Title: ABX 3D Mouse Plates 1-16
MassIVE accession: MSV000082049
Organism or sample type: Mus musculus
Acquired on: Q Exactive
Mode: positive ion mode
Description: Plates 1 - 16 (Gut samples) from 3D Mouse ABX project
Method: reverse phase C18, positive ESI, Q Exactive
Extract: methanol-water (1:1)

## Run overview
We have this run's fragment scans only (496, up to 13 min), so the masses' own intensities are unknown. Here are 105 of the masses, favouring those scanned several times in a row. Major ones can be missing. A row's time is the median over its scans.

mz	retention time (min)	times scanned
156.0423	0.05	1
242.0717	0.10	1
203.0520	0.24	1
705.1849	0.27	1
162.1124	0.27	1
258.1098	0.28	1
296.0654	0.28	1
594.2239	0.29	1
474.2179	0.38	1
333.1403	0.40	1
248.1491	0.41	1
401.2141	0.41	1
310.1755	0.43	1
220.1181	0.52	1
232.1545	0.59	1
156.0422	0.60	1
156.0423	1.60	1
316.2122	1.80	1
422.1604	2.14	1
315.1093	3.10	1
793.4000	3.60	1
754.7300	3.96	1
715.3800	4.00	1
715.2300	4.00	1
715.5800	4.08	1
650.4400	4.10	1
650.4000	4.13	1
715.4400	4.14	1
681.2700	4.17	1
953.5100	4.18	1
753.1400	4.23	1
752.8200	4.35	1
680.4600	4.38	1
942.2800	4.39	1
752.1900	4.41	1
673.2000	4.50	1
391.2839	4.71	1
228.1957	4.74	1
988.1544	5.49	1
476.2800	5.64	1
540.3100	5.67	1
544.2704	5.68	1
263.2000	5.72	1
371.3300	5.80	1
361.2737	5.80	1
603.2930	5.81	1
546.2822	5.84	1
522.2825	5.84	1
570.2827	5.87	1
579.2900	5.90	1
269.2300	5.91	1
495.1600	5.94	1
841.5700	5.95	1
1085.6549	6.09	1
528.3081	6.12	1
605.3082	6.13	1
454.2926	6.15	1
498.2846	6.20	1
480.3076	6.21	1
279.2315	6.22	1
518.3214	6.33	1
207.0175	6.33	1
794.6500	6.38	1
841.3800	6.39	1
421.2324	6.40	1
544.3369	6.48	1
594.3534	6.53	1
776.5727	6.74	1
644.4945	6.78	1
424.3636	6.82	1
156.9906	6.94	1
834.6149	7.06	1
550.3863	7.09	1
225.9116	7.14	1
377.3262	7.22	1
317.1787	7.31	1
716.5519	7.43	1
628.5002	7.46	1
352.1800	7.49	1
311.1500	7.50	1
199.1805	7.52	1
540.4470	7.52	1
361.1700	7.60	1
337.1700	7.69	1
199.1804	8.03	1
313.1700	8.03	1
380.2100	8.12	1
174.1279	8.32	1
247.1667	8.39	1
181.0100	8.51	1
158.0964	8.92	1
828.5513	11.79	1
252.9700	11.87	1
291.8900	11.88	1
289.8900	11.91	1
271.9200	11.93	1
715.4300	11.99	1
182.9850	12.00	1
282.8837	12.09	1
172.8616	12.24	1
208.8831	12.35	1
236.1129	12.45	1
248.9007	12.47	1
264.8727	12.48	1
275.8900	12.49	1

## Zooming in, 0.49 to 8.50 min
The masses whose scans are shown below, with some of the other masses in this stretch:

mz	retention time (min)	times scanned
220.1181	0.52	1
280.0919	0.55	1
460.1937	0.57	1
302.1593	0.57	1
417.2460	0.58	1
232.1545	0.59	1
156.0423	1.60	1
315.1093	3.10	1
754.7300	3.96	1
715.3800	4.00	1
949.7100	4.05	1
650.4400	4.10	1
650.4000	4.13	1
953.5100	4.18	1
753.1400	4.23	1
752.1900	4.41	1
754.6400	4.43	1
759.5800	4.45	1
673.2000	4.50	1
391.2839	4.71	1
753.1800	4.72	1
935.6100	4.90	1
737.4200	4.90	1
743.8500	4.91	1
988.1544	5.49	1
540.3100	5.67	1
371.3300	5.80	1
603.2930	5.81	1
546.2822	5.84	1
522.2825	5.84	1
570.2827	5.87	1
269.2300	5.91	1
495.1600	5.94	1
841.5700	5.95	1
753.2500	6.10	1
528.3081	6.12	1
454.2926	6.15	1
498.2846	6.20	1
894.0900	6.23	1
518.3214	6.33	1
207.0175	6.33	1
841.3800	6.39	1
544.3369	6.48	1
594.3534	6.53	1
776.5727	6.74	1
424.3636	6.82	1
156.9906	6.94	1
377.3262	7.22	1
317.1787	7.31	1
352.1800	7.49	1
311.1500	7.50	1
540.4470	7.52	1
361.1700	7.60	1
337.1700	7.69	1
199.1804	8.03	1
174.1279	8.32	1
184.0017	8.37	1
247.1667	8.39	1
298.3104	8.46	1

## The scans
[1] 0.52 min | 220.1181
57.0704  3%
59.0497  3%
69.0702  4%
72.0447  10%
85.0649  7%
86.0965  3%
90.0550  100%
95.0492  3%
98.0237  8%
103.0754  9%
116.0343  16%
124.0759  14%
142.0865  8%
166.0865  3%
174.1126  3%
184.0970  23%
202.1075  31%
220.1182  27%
Neutral losses: H2O (water) to 202.1075, H4O2 (two waters) to 184.0970. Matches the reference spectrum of pantothenic acid. Formula C9H17NO5, ion [M+H]+, structure CC(C)(CO)C(O)C(=O)NCCC(=O)O. (Organooxygen compounds)

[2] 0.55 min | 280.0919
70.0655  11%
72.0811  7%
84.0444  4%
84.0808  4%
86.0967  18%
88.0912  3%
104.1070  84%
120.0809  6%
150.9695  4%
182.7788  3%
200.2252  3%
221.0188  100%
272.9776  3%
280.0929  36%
Best structure, with high confidence: Glycero-3-phosphocholine, C[N+](C)(C)CCOP(=O)([O-])OCC(O)CO (C8H20NO6P, [M+Na]+). Estimated probability 0.96. Class: Glycerophospholipids.
Structure candidates for C8H20NO6P [M+Na]+, most likely first:
  Glycero-3-phosphocholine, C[N+](C)(C)CCOP(=O)([O-])OCC(O)CO (96%)
  not listed (4%)

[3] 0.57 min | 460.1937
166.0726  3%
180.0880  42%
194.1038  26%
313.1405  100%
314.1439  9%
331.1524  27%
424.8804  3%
Best structure, with high confidence: 5-methyltetrahydrofolic acid, CN1c2c(nc(N)[nH]c2=O)NCC1CNc1ccc(C(=O)NC(CCC(=O)O)C(=O)O)cc1 (C20H25N7O6, [M+H]+). Estimated probability 0.94. Class: Pteridines and derivatives.
Structure candidates for C20H25N7O6 [M+H]+, most likely first:
  5-methyltetrahydrofolic acid, CN1c2c(nc(N)[nH]c2=O)NCC1CNc1ccc(C(=O)NC(CCC(=O)O)C(=O)O)cc1 (94%)
  not listed (6%)

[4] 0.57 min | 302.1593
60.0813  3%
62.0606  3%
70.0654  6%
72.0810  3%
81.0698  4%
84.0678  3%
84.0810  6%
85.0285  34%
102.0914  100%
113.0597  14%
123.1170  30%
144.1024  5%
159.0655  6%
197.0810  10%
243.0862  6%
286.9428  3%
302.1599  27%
Assigned product ions: 123.1170 C9H15+, 113.0597 C6H9O2+, 102.0914 C5H12NO+, 85.0285 C4H5O2+. Ion formula C14H24NO6+; adduct and structure open. Estimated probability 0.99. Class: Fatty Acyls.

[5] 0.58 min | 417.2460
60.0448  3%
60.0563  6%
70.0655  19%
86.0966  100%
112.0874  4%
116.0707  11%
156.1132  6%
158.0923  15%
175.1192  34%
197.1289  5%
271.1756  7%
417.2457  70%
Fragments: 175.1192 C6H15N4O2+, 86.0966 C5H12N+. Likely formula C17H32N6O6 ([M+H]+, ion C17H33N6O6+). Estimated probability 0.98. Class: Polypeptides.

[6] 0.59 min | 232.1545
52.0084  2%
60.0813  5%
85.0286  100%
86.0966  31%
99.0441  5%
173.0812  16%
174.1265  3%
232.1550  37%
CAR 4:0, C11H21NO4, [M+H]+; acylcarnitine by its class-specific fragments.

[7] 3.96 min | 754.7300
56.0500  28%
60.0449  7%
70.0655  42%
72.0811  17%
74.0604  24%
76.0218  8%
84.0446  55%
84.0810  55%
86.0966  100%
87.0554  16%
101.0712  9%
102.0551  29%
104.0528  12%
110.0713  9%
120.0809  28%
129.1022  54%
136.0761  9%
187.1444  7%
Fragments with one fitting formula: 129.1022 C6H13N2O+, 86.0966 C5H12N+, 84.0810 C5H10N+, 84.0446 C4H6NO+, 70.0655 C4H8N+. Possible markers: 86.0966 (leucine or isoleucine immonium), 84.0810 (lysine or pipecolate immonium), 84.0446 (glutamate or glutamine fragment). Candidate ion formulas, none certain: C47H96NO5+ 0.26.

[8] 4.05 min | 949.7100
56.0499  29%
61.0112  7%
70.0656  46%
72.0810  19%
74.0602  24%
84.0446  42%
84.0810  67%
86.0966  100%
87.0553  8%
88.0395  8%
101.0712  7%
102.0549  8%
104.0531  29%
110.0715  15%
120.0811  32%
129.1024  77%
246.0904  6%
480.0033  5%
Fragments with one fitting formula: 129.1024 C6H13N2O+, 86.0966 C5H12N+, 84.0810 C5H10N+, 84.0446 C4H6NO+, 70.0656 C4H8N+. Possible markers: 86.0966 (leucine or isoleucine immonium), 84.0810 (lysine or pipecolate immonium), 84.0446 (glutamate or glutamine fragment).

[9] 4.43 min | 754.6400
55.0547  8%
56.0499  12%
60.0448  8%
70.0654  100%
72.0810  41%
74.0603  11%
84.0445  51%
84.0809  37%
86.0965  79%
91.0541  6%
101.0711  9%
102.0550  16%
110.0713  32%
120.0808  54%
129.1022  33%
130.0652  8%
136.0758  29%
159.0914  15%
Fragments with one fitting formula: 120.0808 C8H10N+, 86.0965 C5H12N+, 84.0445 C4H6NO+, 72.0810 C4H10N+, 70.0654 C4H8N+. Possible markers: 120.0808 (phenylalanine immonium), 86.0965 (leucine or isoleucine immonium), 84.0445 (glutamate or glutamine fragment).

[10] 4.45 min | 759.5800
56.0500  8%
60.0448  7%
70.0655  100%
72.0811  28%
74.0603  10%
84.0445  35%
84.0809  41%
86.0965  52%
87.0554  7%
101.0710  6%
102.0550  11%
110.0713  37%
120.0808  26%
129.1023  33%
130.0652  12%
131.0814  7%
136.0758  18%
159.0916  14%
Fragments with one fitting formula: 110.0713 C5H8N3+, 86.0965 C5H12N+, 84.0809 C5H10N+, 84.0445 C4H6NO+, 70.0655 C4H8N+. Possible markers: 110.0713 (histidine immonium), 86.0965 (leucine or isoleucine immonium), 84.0809 (lysine or pipecolate immonium).

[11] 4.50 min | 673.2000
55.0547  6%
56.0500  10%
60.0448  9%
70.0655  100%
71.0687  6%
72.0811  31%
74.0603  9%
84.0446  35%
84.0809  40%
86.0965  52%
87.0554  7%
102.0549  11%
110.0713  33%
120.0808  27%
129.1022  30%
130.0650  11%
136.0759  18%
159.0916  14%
Fragments with one fitting formula: 110.0713 C5H8N3+, 86.0965 C5H12N+, 84.0809 C5H10N+, 84.0446 C4H6NO+, 70.0655 C4H8N+. Possible markers: 110.0713 (histidine immonium), 86.0965 (leucine or isoleucine immonium), 84.0809 (lysine or pipecolate immonium).

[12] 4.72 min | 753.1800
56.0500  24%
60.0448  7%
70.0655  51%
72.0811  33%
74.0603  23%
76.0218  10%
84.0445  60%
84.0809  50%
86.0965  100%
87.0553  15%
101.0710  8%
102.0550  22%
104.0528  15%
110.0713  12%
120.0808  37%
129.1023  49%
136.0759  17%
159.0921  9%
Fragments with one fitting formula: 129.1023 C6H13N2O+, 86.0965 C5H12N+, 84.0809 C5H10N+, 84.0445 C4H6NO+, 70.0655 C4H8N+. Possible markers: 86.0965 (leucine or isoleucine immonium), 84.0809 (lysine or pipecolate immonium), 84.0445 (glutamate or glutamine fragment).

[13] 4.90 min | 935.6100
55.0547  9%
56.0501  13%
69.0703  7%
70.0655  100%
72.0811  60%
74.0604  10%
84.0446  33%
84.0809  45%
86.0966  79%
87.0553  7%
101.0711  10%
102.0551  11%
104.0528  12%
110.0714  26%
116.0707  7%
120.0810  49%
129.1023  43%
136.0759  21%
Fragments with one fitting formula: 120.0810 C8H10N+, 86.0966 C5H12N+, 84.0809 C5H10N+, 72.0811 C4H10N+, 70.0655 C4H8N+. Possible markers: 120.0810 (phenylalanine immonium), 86.0966 (leucine or isoleucine immonium), 84.0809 (lysine or pipecolate immonium).

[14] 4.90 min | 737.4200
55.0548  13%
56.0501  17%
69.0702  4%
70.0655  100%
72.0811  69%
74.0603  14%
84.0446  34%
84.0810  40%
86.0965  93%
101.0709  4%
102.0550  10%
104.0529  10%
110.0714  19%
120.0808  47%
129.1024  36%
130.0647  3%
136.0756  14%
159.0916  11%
Fragments with one fitting formula: 120.0808 C8H10N+, 86.0965 C5H12N+, 84.0810 C5H10N+, 72.0811 C4H10N+, 70.0655 C4H8N+. Possible markers: 120.0808 (phenylalanine immonium), 86.0965 (leucine or isoleucine immonium), 84.0810 (lysine or pipecolate immonium).

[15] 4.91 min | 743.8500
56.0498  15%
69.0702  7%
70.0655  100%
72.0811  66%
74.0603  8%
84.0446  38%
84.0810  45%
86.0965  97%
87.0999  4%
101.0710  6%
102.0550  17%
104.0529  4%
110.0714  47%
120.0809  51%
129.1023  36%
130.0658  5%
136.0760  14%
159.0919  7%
Fragments with one fitting formula: 120.0809 C8H10N+, 110.0714 C5H8N3+, 86.0965 C5H12N+, 72.0811 C4H10N+, 70.0655 C4H8N+. Possible markers: 120.0809 (phenylalanine immonium), 110.0714 (histidine immonium), 86.0965 (leucine or isoleucine immonium).

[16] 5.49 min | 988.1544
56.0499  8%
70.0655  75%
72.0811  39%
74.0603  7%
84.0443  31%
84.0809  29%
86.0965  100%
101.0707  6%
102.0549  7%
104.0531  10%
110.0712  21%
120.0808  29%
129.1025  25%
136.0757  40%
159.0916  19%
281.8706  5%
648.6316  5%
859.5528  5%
Fragments with one fitting formula: 136.0757 C8H10NO+, 86.0965 C5H12N+, 84.0443 C4H6NO+, 72.0811 C4H10N+, 70.0655 C4H8N+. Possible markers: 136.0757 (tyrosine immonium), 86.0965 (leucine or isoleucine immonium), 84.0443 (glutamate or glutamine fragment).

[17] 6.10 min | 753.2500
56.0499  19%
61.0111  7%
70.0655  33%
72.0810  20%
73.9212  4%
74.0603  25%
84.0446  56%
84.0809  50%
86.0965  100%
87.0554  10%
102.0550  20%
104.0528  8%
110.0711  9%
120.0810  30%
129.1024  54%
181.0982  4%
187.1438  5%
Fragments with one fitting formula: 129.1024 C6H13N2O+, 86.0965 C5H12N+, 84.0809 C5H10N+, 84.0446 C4H6NO+, 70.0655 C4H8N+. Possible markers: 86.0965 (leucine or isoleucine immonium), 84.0809 (lysine or pipecolate immonium), 84.0446 (glutamate or glutamine fragment).

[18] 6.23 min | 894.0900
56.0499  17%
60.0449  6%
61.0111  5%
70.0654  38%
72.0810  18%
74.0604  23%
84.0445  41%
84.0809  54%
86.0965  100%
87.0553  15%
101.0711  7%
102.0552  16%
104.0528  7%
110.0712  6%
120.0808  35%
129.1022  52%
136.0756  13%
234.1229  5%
Fragments with one fitting formula: 129.1022 C6H13N2O+, 86.0965 C5H12N+, 84.0809 C5H10N+, 84.0445 C4H6NO+, 70.0654 C4H8N+. Possible markers: 86.0965 (leucine or isoleucine immonium), 84.0809 (lysine or pipecolate immonium), 84.0445 (glutamate or glutamine fragment).

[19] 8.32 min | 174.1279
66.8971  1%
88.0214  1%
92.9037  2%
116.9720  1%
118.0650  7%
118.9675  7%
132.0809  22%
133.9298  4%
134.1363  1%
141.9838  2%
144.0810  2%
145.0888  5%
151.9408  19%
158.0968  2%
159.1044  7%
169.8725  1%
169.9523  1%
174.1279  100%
Precursor loses C3H6 to 132.0809, C4H8 to 118.0650. [M+H]+ of C12H15N, probably 2,2,4-Trimethyl-1,2-dihydroquinoline, CC1=CC(C)(C)Nc2ccccc21. Estimated probability 0.80.
Structure candidates for C12H15N [M+H]+, most likely first:
  2,2,4-Trimethyl-1,2-dihydroquinoline, CC1=CC(C)(C)Nc2ccccc21 (80%)
  not listed (20%)

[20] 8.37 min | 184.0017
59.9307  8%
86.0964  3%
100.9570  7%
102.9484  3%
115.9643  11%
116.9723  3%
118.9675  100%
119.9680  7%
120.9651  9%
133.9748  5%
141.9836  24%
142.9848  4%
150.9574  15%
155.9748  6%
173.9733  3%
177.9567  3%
Reads as inorganic or metal-containing ion. Estimated probability 0.80.

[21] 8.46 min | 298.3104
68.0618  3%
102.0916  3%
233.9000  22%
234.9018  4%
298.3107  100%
Ion formula C19H40NO+; adduct and structure open. This scan alone may not settle the call.

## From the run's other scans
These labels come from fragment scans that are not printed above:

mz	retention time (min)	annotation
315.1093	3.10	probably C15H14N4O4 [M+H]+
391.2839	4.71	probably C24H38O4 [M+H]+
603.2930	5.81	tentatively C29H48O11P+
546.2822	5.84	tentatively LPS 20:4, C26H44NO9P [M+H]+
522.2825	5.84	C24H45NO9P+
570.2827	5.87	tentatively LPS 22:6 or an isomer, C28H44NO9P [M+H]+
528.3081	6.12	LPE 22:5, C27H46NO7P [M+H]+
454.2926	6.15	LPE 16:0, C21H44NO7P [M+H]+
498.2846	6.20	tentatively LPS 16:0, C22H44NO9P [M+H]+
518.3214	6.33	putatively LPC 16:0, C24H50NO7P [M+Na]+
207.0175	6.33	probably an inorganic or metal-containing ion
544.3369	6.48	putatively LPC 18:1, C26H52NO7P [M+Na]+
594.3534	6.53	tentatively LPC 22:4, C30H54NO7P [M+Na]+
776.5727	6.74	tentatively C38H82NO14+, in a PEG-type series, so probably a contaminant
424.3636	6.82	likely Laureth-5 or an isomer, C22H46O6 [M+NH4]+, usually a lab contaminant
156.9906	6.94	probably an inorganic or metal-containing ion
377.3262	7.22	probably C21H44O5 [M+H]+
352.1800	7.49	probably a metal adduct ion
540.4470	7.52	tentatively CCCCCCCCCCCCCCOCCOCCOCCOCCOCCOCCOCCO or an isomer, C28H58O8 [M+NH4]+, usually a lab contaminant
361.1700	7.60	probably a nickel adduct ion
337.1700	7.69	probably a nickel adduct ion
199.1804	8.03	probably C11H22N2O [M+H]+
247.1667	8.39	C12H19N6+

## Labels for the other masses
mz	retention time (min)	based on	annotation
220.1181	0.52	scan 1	putatively pantothenic acid, C9H17NO5 [M+H]+
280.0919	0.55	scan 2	Glycero-3-phosphocholine, C8H20NO6P [M+Na]+
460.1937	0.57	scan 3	5-methyltetrahydrofolic acid, C20H25N7O6 [M+H]+
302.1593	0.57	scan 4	C14H24NO6+
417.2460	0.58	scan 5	probably C17H32N6O6 [M+H]+
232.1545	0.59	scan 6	CAR 4:0, C11H21NO4 [M+H]+
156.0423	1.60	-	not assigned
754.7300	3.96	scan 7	not assigned
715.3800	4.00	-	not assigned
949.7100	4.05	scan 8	not assigned
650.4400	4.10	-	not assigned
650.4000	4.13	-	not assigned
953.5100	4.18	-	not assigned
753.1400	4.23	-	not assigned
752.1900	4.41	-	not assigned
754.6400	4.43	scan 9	not assigned
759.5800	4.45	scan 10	not assigned
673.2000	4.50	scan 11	not assigned
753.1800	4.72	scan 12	not assigned
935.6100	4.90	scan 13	not assigned
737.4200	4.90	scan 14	not assigned
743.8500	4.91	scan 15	not assigned
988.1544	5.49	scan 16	not assigned
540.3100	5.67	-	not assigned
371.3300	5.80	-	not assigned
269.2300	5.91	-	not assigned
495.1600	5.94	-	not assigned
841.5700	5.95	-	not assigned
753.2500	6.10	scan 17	not assigned
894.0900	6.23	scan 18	not assigned
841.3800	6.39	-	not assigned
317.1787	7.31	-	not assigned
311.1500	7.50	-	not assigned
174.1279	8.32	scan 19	likely 2,2,4-Trimethyl-1,2-dihydroquinoline, C12H15N [M+H]+, usually a lab contaminant
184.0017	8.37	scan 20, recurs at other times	probably an inorganic or metal-containing ion (perhaps background, or a peak's tail)
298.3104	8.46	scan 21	probably C19H40NO+